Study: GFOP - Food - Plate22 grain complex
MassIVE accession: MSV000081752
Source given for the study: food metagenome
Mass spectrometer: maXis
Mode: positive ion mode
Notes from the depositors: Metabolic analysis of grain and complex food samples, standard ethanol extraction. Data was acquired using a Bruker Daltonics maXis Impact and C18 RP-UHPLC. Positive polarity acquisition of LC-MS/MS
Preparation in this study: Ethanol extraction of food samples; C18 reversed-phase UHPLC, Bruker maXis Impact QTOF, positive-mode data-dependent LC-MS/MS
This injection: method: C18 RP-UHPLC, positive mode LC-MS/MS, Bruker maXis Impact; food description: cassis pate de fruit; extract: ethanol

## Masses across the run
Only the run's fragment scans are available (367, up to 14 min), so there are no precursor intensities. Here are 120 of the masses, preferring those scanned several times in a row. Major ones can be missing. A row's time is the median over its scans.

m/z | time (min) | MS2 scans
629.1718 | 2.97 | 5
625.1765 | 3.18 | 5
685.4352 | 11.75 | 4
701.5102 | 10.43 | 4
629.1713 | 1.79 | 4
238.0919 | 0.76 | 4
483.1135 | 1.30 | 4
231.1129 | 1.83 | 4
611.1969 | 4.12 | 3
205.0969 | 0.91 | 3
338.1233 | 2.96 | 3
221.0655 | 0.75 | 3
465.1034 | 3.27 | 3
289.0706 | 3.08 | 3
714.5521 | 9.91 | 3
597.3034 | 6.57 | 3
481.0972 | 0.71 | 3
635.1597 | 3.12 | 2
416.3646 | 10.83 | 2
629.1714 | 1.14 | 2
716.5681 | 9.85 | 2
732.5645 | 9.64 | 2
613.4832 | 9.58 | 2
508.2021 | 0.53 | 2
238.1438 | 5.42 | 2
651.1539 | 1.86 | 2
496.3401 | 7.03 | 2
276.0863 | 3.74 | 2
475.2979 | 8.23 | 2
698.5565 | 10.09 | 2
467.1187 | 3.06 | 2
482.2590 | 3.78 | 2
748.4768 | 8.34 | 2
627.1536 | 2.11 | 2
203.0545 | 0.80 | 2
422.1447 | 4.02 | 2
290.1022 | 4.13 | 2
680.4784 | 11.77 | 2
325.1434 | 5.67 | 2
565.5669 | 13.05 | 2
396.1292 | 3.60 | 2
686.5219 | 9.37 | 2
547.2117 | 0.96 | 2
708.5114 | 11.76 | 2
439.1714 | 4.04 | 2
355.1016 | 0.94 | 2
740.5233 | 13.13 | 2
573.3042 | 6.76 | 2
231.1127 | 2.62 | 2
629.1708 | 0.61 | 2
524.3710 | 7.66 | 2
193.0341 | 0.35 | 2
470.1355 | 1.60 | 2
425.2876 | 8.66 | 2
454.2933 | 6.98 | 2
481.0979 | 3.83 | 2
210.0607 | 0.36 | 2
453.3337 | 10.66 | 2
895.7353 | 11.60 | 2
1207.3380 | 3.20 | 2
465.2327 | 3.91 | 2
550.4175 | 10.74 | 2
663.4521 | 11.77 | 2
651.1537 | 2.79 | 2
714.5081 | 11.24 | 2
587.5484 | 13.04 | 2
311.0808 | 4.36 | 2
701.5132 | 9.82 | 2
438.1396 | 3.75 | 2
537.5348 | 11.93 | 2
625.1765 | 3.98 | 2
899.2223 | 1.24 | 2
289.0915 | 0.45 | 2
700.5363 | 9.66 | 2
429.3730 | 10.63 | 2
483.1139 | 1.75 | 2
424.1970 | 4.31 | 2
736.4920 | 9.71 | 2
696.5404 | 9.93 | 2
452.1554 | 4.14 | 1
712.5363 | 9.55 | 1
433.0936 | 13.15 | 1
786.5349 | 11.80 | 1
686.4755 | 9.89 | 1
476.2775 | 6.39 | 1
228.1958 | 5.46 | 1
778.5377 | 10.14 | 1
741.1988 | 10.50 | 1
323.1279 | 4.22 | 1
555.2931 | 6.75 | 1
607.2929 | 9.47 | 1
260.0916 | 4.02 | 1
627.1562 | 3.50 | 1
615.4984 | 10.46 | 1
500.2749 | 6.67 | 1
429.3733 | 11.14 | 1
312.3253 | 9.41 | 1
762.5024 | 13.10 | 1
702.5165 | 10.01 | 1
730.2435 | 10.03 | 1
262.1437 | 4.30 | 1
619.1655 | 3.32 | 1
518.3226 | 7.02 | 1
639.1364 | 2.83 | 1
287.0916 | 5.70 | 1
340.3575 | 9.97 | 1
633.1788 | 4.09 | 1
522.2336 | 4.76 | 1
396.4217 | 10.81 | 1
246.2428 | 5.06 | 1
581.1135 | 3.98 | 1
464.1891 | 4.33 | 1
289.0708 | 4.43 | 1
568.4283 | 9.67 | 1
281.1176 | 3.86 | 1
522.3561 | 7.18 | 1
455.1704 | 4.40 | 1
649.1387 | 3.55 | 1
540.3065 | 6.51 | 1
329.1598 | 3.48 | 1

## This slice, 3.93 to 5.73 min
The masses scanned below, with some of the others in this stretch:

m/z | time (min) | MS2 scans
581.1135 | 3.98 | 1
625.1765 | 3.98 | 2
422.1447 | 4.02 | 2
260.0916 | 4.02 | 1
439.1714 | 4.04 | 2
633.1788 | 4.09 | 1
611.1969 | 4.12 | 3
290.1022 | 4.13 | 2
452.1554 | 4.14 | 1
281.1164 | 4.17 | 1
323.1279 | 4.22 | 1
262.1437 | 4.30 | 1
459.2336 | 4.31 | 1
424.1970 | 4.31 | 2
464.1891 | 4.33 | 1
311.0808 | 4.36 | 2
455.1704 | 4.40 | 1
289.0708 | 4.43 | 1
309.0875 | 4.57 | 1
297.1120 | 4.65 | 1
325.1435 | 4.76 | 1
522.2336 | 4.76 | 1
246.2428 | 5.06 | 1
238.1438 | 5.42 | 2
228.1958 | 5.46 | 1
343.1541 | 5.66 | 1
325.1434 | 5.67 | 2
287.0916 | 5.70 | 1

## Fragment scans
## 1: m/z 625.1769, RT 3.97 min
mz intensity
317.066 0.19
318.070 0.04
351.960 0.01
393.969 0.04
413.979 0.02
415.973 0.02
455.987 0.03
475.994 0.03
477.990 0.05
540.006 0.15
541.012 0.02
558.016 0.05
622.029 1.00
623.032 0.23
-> The ion is C28H33O16+. Much of the strong signal is not assigned to this ion.

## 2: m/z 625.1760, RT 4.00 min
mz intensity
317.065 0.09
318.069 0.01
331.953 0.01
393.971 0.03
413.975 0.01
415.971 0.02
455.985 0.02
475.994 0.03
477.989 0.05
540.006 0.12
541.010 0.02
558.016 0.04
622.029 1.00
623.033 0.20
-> The ion is C28H33O16+. Much of the strong signal is not assigned to this ion.

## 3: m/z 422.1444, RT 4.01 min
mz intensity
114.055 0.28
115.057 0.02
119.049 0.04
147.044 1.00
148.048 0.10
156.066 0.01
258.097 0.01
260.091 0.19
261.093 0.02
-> Ion C20H24NO9+, likely [M+H]+ of C20H23NO9; structure open.
Ranked candidates for C20H23NO9 [M+H]+: 6% Sutherlandin trans-p-coumarate, N#CC=C(COC(=O)C=Cc1ccc(O)cc1)COC1OC(CO)C(O)C(O)C1O | 4% 5-O-p-Coumaroylnigrumin, N#CC(=CCOC1OC(CO)C(O)C(O)C1O)COC(=O)C=Cc1ccc(O)cc1 | 90% none of these
Fragment ions: 114.055: C5H8NO2+ | 147.044: C9H7O2+ | 260.091: C14H14NO4+

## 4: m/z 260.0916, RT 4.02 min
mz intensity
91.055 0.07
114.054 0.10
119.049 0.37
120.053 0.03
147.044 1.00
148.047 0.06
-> Best ion formula, uncertain: C14H14NO4+.
Fragment ions: 91.055: C7H7+ | 114.054: C5H8NO2+ | 119.049: C8H7O+ | 147.044: C9H7O2+

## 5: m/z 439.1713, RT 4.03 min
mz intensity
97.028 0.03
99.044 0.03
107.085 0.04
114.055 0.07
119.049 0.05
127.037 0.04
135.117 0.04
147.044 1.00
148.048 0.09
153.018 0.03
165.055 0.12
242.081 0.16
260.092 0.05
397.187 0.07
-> Comes out with scan 3, and together they fit one molecule, C20H23NO9, as [M+H]+ there and [M+NH4]+ here. So this ion is probably C20H27N2O9+.
Fragment ions: 107.085: C8H11+ | 114.055: C5H8NO2+ | 119.049: C8H7O+ | 147.044: C9H7O2+ | 165.055: C9H9O3+ | 242.081: C14H12NO3+ | 260.092: C14H14NO4+

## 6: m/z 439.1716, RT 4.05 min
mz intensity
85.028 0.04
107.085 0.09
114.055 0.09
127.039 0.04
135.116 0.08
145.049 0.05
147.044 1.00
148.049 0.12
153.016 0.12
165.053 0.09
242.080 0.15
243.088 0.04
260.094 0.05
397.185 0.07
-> Comes out with scan 3, and together they fit one molecule, C20H23NO9, as [M+H]+ there and [M+NH4]+ here. The ion is then C20H27N2O9+.
Fragment ions: 107.085: C8H11+ | 114.055: C5H8NO2+ | 127.039: C6H7O3+ | 135.116: C10H15+ | 145.049: C6H9O4+ | 147.044: C9H7O2+

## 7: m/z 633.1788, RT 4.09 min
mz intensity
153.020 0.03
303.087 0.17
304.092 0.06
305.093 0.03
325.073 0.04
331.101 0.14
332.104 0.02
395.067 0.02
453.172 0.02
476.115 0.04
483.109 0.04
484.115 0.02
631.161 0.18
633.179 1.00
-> The ion is C28H34NaO15+. Likely class: Flavonoids.
Fragment ions: 303.087: C16H15O6+ | 325.073: C9H18NaO11+ | 453.172: C20H30NaO10+ | 483.109: C19H24NaO13+ | 633.179: C28H34NaO15+ precursor

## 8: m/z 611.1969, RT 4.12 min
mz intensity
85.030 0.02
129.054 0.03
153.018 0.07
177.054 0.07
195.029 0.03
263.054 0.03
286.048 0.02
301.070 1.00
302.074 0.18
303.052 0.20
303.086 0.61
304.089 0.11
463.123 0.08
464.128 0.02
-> Likely Hesperidin, COc1ccc(C2CC(=O)c3c(O)cc(OC4OC(COC5OC(C)C(O)C(O)C5O)C(O)C(O)C4O)cc3O2)cc1O or a close isomer (C28H34O15, [M+H]+).
Ranked candidates for C28H34O15 [M+H]+: 43% Hesperidin, COc1ccc(C2CC(=O)c3c(O)cc(OC4OC(COC5OC(C)C(O)C(O)C5O)C(O)C(O)C4O)cc3O2)cc1O | 11% Neohesperidin, COc1ccc(C2CC(=O)c3c(O)cc(OC4OC(CO)C(O)C(O)C4OC4OC(C)C(O)C(O)C4O)cc3O2)cc1O | 46% none of these
Fragment ions: 153.018: C7H5O4+ | 177.054: C10H9O3+ | 301.070: C16H13O6+ | 303.086: C16H15O6+ | 463.123: C22H23O11+

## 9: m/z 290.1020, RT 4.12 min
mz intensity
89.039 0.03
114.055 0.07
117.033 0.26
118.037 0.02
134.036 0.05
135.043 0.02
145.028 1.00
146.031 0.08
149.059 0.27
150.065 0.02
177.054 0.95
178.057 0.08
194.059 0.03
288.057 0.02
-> Best ion formula, uncertain: C15H16NO5+.
Fragment ions: 114.055: C5H8NO2+ | 117.033: C8H5O+ | 145.028: C9H5O2+ | 149.059: C9H9O2+ | 177.054: C10H9O3+

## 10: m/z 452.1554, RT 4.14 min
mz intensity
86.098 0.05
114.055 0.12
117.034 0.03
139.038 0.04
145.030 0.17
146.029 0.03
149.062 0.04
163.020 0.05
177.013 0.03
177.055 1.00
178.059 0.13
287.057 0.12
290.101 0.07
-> Best ion formula, uncertain: C21H26NO10+.
Ranked candidates for C21H25NO10 [M+H]+: 29% 5-O-Feruloylnigrumin, COc1cc(C=CC(=O)OCC(C#N)=CCOC2OC(CO)C(O)C(O)C2O)ccc1O | 71% none of these
Fragment ions: 114.055: C5H8NO2+ | 177.055: C10H9O3+ | 290.101: C15H16NO5+

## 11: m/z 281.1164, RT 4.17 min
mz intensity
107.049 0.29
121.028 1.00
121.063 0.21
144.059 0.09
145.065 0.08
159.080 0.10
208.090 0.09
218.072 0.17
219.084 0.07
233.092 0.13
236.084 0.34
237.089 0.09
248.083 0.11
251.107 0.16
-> Best ion formula, uncertain: C18H17O3+.
Ranked candidates for C18H16O3 [M+H]+: 15% CC(C)c1oc2ccccc2c1C(=O)c1ccc(O)cc1 | 5% Asparenyol, COc1ccc(OCC=CC#Cc2ccc(O)cc2)cc1 | 80% none of these
Fragment ions: 107.049: C7H7O+ | 121.028: C7H5O2+ | 145.065: C10H9O+ | 159.080: C11H11O+ | 218.072: C16H10O+• | 236.084: C16H12O2+• | 248.083: C17H12O2+• | 251.107: C17H15O2+

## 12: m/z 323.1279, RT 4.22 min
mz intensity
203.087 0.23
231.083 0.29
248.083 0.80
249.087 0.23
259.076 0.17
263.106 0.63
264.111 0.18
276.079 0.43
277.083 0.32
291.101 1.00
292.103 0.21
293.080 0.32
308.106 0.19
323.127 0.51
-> The ion is C20H19O4+.
Fragment ions: 248.083: C17H12O2+• | 259.076: C18H11O2+ | 263.106: C18H15O2+ | 276.079: C18H12O3+• | 291.101: C19H15O3+ | 293.080: C18H13O4+ | 308.106: C19H16O4+• | 323.127: C20H19O4+ precursor

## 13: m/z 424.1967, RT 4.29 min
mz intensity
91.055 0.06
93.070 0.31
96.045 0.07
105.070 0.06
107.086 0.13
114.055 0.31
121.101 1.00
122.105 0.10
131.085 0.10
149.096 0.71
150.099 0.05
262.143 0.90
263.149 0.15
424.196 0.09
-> Best formula C21H29NO8 as [M+H]+; not identified further.
Fragment ions: 91.055: C7H7+ | 93.070: C7H9+ | 96.045: C5H6NO+ | 105.070: C8H9+ | 107.086: C8H11+ | 114.055: C5H8NO2+ | 121.101: C9H13+ | 131.085: C10H11+ | 149.096: C10H13O+ | 262.143: C15H20NO3+ | 424.196: C21H30NO8+ precursor

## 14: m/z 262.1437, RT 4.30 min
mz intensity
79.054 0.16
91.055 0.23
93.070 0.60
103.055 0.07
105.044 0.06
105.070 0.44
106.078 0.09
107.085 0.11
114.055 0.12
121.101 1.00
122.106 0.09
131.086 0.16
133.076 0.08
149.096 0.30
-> Ion C15H20NO3+, likely [M+H]+ of C15H19NO3; structure open.
Fragment ions: 79.054: C6H7+ | 91.055: C7H7+ | 93.070: C7H9+ | 103.055: C8H7+ | 105.070: C8H9+ | 107.085: C8H11+ | 114.055: C5H8NO2+ | 121.101: C9H13+ | 131.086: C10H11+ | 149.096: C10H13O+

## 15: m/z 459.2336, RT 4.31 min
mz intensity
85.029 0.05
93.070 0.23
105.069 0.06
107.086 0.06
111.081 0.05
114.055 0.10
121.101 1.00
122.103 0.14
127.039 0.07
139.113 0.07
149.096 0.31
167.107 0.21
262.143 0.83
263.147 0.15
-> By mass alone: 121.101 C9H13+, 114.055 C5H8NO2+, 105.069 C8H9+, 93.070 C7H9+, 85.029 C4H5O2+.

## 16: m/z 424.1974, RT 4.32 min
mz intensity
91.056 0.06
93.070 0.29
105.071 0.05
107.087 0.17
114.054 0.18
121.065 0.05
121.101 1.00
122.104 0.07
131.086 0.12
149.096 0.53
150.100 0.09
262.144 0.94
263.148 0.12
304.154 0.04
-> Mass differences fit C6H10O5 to 262.144. By mass alone: 149.096 C10H13O+, 131.086 C10H11+, 121.101 C9H13+, 114.054 C5H8NO2+, 93.070 C7H9+.

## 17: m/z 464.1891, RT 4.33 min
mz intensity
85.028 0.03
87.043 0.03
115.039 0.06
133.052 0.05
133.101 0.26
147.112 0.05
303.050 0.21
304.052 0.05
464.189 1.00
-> By mass alone: 147.112 C6H15N2O2+, 133.101 C10H13+, 115.039 C5H7O3+, 87.043 C4H7O2+, 85.028 C4H5O2+.

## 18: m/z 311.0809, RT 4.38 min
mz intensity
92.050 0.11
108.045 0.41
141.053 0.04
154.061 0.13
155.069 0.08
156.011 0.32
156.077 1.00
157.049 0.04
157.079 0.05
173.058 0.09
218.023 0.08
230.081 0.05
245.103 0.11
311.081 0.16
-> Likely Sulfadimethoxine, COc1cc(NS(=O)(=O)c2ccc(N)cc2)nc(OC)n1 (C12H14N4O4S, [M+H]+).
Ranked candidates for C12H14N4O4S [M+H]+: 79% Sulfadimethoxine, COc1cc(NS(=O)(=O)c2ccc(N)cc2)nc(OC)n1 | 9% sulphamoprine, COc1cc(OC)nc(NS(=O)(=O)c2ccc(N)cc2)n1 | 5% Sulfadoxine, COc1ncnc(NS(=O)(=O)c2ccc(N)cc2)c1OC | 7% none of these
Fragment ions: 92.050: C6H6N+ | 108.045: C6H6NO+ | 154.061: C6H8N3O2+ | 156.011: C6H6NO2S+ | 156.077: C6H10N3O2+ | 157.049: C7H9O4+ | 218.023: C6H8N3O4S+ | 245.103: C12H13N4O2+ | 311.081: C12H15N4O4S+ precursor

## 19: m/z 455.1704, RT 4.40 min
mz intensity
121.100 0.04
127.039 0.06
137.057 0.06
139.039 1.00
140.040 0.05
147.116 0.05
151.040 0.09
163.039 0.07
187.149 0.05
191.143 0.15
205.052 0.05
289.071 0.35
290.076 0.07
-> Best ion formula, uncertain: C25H27O8+.
Fragment ions: 121.100: C9H13+ | 127.039: C6H7O3+ | 139.039: C7H7O3+ | 147.116: C11H15+ | 163.039: C9H7O3+ | 187.149: C14H19+ | 191.143: C13H19O+ | 289.071: C15H13O6+

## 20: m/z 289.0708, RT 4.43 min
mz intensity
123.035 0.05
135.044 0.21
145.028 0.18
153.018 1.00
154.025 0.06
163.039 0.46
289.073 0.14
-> The ion is C15H13O6+.
Fragment ions: 135.044: C8H7O2+ | 145.028: C9H5O2+ | 153.018: C7H5O4+ | 163.039: C9H7O3+ | 289.073: C15H13O6+ precursor

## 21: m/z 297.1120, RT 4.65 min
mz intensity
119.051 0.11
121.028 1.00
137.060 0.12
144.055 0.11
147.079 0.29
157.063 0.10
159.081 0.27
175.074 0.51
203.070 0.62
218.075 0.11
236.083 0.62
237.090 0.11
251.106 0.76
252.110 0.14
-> Ion C18H17O4+, likely [M+H]+ of C18H16O4; structure open.
Fragment ions: 121.028: C7H5O2+ | 137.060: C8H9O2+ | 147.079: C10H11O+ | 159.081: C11H11O+ | 203.070: C12H11O3+ | 236.083: C16H12O2+• | 251.106: C17H15O2+

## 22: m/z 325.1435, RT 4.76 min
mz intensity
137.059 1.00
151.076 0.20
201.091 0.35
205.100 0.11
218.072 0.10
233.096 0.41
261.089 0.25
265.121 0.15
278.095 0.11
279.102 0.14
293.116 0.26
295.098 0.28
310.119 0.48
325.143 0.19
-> The ion is C20H21O4+.
Fragment ions: 137.059: C8H9O2+ | 151.076: C9H11O2+ | 201.091: C13H13O2+ | 205.100: C16H13+ | 233.096: C17H13O+ | 265.121: C18H17O2+ | 278.095: C18H14O3+• | 279.102: C18H15O3+ | 293.116: C19H17O3+ | 310.119: C19H18O4+• | 325.143: C20H21O4+ precursor

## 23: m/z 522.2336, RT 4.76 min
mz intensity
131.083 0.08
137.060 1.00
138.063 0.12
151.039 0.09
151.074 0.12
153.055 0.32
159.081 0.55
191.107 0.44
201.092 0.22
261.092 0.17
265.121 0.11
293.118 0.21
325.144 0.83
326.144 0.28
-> Best ion formula, uncertain: C26H36NO10+.
Fragment ions: 137.060: C8H9O2+ | 151.039: C8H7O3+ | 153.055: C8H9O3+ | 159.081: C11H11O+ | 191.107: C12H15O2+ | 201.092: C13H13O2+ | 261.092: C18H13O2+ | 325.144: C20H21O4+ | 326.144: C12H24NO9+

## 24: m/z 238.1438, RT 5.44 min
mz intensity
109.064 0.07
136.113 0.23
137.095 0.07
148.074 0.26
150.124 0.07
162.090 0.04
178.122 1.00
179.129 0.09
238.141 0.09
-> The ion is C13H20NO3+. A better scan would help confirm this.

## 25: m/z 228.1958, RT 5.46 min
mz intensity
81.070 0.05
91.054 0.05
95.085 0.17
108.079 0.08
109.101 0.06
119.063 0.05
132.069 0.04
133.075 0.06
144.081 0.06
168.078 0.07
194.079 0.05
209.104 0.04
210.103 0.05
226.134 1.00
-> The ion is C13H26NO2+. Much of the strong signal is not assigned to this ion.

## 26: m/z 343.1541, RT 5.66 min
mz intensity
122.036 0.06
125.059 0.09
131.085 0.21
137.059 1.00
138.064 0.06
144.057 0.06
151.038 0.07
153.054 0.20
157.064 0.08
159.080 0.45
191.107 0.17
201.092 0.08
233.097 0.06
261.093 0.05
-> The ion is C20H23O5+.
Ranked candidates: 28% C=C1C(c2ccc(O)c(OC)c2)OC(c2ccc(O)c(OC)c2)C1C as [M+H]+ | 5% 2,5-bis(4-hydroxy-3-methoxyphenyl)-3,4-dimethyloxolan-3-ol, COc1cc(C2OC(c3ccc(O)c(OC)c3)C(C)(O)C2C)ccc1O as [M+H-H2O]+ | 67% none of these
Fragment ions: 125.059: C7H9O2+ | 131.085: C10H11+ | 137.059: C8H9O2+ | 151.038: C8H7O3+ | 153.054: C8H9O3+ | 157.064: C11H9O+ | 159.080: C11H11O+ | 191.107: C12H15O2+ | 201.092: C13H13O2+ | 233.097: C17H13O+

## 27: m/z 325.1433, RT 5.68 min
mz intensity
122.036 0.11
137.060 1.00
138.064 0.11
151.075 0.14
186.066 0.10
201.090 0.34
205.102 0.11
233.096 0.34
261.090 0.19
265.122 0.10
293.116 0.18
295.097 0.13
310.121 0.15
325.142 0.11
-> The ion is C20H21O4+.
Fragment ions: 122.036: C7H6O2+• | 137.060: C8H9O2+ | 151.075: C9H11O2+ | 201.090: C13H13O2+ | 205.102: C16H13+ | 233.096: C17H13O+ | 261.090: C18H13O2+ | 265.122: C18H17O2+ | 293.116: C19H17O3+ | 295.097: C18H15O4+ | 310.121: C19H18O4+• | 325.142: C20H21O4+ precursor

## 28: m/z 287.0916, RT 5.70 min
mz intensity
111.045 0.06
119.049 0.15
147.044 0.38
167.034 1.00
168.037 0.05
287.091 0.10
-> Neutral formula C16H14O5 ([M+H]+); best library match Sakuranetin, SMILES COc1cc(O)c2c(c1)OC(c1ccc(O)cc1)CC2=O. Stereochemistry is not determined.
Fragment ions: 111.045: C6H7O2+ | 119.049: C8H7O+ | 147.044: C9H7O2+ | 167.034: C8H7O4+ | 287.091: C16H15O5+ precursor

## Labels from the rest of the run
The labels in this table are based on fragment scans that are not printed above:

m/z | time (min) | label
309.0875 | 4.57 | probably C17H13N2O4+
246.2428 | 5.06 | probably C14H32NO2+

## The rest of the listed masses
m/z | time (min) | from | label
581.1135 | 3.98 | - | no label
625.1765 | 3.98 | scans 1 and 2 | probably C28H33O16+ (the spectrum may be mixed)
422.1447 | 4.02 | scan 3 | probably C20H23NO9 [M+H]+
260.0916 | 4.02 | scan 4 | tentatively C14H14NO4+
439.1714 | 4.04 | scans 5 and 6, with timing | probably [M+NH4]+ of the molecule that gives 422.1447 (C20H23NO9)
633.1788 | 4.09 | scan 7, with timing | probably [M+Na]+ of the molecule that gives 611.1969 (likely Hesperidin or an isomer)
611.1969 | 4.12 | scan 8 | likely Hesperidin or an isomer, C28H34O15 [M+H]+
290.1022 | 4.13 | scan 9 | tentatively C15H16NO5+
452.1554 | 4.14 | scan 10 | tentatively C21H26NO10+
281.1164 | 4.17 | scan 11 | tentatively C18H17O3+
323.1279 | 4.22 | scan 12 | C20H19O4+
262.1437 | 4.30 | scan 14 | probably C15H19NO3 [M+H]+
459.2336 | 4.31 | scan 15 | no label
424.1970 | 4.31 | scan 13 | probably C21H29NO8 [M+H]+
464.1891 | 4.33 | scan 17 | no label
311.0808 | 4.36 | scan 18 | likely Sulfadimethoxine, C12H14N4O4S [M+H]+, often an added standard
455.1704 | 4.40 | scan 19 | tentatively C25H27O8+
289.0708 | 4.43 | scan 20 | C15H13O6+
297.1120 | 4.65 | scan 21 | probably C18H16O4 [M+H]+
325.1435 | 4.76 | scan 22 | C20H21O4+
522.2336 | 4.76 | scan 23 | tentatively C26H36NO10+
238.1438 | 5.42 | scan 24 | probably C13H20NO3+
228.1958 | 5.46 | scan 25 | probably C13H26NO2+ (the spectrum may be mixed)
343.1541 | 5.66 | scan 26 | C20H23O5+
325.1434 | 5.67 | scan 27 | C20H21O4+
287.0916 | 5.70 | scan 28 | putatively Sakuranetin, C16H14O5 [M+H]+

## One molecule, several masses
- At 4.02 min, 2 masses probably come from one molecule, C20H23NO9: 422.1447 [M+H]+ and 439.1714 [M+NH4]+.
- At 4.12 min, 2 masses probably come from one molecule, likely Hesperidin or an isomer (C28H34O15): 611.1969 [M+H]+ and 633.1788 [M+Na]+.